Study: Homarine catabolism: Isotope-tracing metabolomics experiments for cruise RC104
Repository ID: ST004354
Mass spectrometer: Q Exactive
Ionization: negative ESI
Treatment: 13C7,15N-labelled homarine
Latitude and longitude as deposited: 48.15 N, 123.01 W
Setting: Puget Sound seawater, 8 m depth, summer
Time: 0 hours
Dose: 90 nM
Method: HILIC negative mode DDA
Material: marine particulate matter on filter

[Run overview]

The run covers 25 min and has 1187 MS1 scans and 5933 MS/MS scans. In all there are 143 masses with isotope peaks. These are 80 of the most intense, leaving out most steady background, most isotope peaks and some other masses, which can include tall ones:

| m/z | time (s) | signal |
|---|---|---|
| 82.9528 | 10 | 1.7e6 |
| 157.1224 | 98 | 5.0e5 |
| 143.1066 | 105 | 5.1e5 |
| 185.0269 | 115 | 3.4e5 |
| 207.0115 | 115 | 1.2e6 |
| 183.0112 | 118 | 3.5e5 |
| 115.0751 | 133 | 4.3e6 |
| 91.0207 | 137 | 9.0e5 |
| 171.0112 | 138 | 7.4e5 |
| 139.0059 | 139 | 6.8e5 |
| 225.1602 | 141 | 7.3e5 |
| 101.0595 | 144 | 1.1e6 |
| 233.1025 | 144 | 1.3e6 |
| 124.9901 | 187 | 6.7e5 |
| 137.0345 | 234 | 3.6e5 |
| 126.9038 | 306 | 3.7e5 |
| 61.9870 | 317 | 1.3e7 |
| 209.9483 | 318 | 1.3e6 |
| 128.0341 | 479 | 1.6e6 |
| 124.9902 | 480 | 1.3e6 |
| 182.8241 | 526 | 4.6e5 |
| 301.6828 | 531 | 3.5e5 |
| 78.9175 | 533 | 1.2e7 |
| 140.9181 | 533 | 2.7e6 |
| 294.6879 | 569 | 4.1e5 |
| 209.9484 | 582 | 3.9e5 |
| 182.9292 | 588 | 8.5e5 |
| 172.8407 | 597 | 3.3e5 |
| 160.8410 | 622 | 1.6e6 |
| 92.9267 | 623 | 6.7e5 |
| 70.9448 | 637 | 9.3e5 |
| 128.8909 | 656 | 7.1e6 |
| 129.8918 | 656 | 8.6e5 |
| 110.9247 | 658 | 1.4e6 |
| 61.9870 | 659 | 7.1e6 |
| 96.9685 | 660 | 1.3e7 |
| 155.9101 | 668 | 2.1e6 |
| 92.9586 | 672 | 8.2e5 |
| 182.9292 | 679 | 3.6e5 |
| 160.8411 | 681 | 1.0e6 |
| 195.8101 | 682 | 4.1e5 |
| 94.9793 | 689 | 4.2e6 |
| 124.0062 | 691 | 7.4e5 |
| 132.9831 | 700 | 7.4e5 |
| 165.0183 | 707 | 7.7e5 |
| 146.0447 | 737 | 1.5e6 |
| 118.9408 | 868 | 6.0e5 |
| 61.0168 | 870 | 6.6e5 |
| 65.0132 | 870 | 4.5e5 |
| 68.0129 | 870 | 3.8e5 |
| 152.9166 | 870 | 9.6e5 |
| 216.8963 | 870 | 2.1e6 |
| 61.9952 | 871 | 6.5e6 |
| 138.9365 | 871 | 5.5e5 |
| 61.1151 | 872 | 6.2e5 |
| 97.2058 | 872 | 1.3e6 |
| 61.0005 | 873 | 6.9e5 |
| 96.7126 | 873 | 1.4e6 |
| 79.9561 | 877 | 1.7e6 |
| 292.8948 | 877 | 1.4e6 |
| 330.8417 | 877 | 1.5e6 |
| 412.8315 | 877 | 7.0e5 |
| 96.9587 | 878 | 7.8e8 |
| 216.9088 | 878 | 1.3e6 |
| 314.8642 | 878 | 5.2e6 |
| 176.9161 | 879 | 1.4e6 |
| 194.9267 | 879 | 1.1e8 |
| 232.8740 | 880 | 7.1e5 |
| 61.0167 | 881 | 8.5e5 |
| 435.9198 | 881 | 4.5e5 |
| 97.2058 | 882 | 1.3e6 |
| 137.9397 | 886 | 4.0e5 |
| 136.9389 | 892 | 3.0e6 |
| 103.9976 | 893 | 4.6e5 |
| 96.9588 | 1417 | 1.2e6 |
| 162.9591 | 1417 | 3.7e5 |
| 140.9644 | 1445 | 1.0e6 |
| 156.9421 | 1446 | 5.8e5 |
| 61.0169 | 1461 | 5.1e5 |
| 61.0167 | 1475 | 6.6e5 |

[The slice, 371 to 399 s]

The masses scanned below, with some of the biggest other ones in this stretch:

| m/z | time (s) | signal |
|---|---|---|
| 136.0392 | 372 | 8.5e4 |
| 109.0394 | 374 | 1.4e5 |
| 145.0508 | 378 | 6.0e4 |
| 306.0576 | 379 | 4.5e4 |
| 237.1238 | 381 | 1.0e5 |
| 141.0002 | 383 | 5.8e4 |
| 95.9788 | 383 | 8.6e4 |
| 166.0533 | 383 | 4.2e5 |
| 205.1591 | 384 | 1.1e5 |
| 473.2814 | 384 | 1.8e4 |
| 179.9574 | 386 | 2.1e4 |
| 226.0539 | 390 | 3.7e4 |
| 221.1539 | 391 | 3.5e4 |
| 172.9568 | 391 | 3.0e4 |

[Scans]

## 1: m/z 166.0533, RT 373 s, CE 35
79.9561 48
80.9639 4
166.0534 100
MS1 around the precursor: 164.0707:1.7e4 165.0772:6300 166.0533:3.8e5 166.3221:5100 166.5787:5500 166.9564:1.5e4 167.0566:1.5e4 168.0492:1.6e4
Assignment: Likely inorganic or metal-containing ion. A better scan would help confirm this.

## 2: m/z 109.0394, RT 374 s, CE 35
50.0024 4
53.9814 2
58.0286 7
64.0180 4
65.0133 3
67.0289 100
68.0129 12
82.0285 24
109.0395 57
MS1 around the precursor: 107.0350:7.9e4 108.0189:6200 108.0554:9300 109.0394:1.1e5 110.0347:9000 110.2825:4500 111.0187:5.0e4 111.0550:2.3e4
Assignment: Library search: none. Formula: undetermined. Neutral losses: HCN to 82.0285, C2H2O to 67.0289.

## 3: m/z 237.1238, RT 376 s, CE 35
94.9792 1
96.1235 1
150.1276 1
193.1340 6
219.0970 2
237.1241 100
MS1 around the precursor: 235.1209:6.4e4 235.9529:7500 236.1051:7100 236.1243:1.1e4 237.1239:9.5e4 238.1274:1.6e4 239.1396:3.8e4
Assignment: Composition C12H17N2O3-; not identified further. A better scan would help confirm this.

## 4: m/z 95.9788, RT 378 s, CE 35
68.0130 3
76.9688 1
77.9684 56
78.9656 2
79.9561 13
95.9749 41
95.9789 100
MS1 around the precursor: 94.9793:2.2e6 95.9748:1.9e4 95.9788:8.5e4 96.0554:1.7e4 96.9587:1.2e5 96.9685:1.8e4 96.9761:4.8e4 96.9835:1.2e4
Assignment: Likely inorganic or metal-containing ion.

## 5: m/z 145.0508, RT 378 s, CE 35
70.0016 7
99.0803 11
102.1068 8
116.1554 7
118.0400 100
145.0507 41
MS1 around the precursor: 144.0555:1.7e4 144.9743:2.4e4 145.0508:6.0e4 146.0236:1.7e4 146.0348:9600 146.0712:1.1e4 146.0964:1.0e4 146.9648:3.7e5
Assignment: Tentative composition C6H9O4-. Much of the strong signal is not assigned to this ion.

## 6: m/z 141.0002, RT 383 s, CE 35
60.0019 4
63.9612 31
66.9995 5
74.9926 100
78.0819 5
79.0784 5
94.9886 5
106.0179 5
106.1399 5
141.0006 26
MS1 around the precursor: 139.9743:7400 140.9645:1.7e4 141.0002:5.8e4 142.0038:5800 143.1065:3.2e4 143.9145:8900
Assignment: Likely inorganic or metal-containing ion. A better scan would help confirm this.

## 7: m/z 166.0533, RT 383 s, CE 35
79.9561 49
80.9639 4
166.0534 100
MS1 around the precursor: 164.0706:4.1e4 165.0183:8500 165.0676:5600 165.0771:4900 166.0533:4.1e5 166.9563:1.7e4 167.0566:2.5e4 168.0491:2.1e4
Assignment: Likely inorganic or metal-containing ion. A better scan would help confirm this.

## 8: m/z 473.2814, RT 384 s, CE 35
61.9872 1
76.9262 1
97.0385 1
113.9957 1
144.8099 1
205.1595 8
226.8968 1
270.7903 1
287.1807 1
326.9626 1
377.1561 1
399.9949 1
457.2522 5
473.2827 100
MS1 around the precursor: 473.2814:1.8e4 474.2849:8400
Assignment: Composition C28H42O4P-; not identified further. A better scan would help confirm this.
Peaks:
m/z 473.2827 precursor
m/z 457.2522 C27H38O4P- (CH4 lost)
m/z 205.1595 C14H21O-

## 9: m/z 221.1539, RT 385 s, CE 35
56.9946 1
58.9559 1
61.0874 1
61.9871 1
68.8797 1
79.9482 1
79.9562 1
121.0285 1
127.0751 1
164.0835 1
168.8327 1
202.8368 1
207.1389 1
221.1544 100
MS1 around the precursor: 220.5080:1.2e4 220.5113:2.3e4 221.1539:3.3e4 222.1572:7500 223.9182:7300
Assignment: Tentative composition C14H21O2-. A better scan would help confirm this.

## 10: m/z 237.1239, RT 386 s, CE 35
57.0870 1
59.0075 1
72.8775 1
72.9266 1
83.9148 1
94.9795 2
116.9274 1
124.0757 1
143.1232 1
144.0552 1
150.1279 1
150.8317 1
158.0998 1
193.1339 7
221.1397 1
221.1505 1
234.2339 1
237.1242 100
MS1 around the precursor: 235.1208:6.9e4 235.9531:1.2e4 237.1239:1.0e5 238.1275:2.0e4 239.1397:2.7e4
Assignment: Composition C12H17N2O3-; not identified further. A better scan would help confirm this.

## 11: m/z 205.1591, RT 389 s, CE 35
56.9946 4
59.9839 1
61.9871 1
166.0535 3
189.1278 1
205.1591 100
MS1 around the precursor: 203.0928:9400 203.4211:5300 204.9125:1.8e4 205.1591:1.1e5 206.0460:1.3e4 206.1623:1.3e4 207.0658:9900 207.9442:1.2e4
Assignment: Tentative composition C14H21O-. A better scan would help confirm this.

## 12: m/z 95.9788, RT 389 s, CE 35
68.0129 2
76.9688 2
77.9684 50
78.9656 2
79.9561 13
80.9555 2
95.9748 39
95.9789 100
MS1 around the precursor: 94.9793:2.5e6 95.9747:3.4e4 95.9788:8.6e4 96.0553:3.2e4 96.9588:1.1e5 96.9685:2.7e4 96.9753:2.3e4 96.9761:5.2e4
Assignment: Likely inorganic or metal-containing ion. The spectrum may be mixed.

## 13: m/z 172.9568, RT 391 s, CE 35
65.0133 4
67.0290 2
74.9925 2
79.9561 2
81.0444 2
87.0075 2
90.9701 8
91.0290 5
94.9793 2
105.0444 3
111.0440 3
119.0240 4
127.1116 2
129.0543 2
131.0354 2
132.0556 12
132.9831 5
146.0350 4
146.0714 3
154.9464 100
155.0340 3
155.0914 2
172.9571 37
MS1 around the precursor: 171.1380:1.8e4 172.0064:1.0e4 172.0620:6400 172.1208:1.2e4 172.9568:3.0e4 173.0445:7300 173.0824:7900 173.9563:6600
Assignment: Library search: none. Formula candidates: C7H3Cl2O-, score 0.17. Neutral losses: H2O to 154.9464.

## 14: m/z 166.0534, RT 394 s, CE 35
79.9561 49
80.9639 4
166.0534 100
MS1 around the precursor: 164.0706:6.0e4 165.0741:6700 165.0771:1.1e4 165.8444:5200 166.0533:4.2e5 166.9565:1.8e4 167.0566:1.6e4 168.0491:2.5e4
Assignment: Likely inorganic or metal-containing ion. A better scan would help confirm this.

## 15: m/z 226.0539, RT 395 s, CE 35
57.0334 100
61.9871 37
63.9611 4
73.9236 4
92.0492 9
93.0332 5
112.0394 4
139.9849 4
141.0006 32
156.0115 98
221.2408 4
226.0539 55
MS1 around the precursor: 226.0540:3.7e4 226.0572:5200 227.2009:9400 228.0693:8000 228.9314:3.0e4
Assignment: Tentative composition C10H12NO3S-.

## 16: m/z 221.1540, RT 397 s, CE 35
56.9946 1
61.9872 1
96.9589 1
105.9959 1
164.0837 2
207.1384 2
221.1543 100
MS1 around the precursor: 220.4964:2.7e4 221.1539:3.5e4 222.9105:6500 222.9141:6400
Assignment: Tentative composition C14H21O2-. A better scan would help confirm this.

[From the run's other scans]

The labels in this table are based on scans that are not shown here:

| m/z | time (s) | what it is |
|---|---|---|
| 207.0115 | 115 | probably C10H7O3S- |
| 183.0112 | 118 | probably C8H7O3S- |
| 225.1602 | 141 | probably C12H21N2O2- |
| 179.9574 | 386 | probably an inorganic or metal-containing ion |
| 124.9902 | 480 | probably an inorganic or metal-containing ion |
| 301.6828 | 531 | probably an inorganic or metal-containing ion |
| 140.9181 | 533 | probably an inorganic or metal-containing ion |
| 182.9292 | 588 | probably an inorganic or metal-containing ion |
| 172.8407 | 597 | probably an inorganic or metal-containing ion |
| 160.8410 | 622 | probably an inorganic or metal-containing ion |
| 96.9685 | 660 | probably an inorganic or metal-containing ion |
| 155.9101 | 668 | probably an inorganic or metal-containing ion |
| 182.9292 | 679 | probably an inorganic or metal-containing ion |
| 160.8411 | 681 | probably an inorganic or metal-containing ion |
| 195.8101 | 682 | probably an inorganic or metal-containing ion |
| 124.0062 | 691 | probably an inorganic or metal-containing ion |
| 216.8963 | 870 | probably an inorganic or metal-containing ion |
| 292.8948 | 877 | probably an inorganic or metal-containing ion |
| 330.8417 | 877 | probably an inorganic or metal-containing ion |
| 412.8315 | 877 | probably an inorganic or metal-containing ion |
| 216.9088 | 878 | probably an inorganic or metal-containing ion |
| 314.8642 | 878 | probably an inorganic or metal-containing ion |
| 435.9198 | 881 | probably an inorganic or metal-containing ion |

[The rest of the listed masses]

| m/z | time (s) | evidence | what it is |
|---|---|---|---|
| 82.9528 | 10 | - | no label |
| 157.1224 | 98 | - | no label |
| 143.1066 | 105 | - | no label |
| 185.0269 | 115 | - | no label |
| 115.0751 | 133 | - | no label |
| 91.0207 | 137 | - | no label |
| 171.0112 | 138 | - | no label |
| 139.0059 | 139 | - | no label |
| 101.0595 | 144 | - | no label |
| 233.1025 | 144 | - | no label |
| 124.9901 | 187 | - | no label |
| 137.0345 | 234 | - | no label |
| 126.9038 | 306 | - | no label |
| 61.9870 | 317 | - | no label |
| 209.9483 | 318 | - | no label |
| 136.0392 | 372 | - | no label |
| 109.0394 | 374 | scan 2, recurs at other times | no label (perhaps background, or a peak's tail) |
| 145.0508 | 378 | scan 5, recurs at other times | tentatively C6H9O4- (the spectrum may be mixed) (perhaps background, or a peak's tail) |
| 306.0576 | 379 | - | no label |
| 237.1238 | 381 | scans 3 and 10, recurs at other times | probably C12H17N2O3- (perhaps background, or a peak's tail) |
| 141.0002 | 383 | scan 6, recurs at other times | probably an inorganic or metal-containing ion (perhaps background, or a peak's tail) |
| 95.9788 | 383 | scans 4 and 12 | probably an inorganic or metal-containing ion |
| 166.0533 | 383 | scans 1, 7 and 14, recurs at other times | probably an inorganic or metal-containing ion (perhaps background, or a peak's tail) |
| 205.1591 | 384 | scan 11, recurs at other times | tentatively C14H21O- (perhaps background, or a peak's tail) |
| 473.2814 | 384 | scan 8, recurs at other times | probably C28H42O4P- (perhaps background, or a peak's tail) |
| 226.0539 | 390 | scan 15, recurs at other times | tentatively C10H12NO3S- (perhaps background, or a peak's tail) |
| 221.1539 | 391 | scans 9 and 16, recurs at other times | tentatively C14H21O2- (perhaps background, or a peak's tail) |
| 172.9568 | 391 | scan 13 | no label |
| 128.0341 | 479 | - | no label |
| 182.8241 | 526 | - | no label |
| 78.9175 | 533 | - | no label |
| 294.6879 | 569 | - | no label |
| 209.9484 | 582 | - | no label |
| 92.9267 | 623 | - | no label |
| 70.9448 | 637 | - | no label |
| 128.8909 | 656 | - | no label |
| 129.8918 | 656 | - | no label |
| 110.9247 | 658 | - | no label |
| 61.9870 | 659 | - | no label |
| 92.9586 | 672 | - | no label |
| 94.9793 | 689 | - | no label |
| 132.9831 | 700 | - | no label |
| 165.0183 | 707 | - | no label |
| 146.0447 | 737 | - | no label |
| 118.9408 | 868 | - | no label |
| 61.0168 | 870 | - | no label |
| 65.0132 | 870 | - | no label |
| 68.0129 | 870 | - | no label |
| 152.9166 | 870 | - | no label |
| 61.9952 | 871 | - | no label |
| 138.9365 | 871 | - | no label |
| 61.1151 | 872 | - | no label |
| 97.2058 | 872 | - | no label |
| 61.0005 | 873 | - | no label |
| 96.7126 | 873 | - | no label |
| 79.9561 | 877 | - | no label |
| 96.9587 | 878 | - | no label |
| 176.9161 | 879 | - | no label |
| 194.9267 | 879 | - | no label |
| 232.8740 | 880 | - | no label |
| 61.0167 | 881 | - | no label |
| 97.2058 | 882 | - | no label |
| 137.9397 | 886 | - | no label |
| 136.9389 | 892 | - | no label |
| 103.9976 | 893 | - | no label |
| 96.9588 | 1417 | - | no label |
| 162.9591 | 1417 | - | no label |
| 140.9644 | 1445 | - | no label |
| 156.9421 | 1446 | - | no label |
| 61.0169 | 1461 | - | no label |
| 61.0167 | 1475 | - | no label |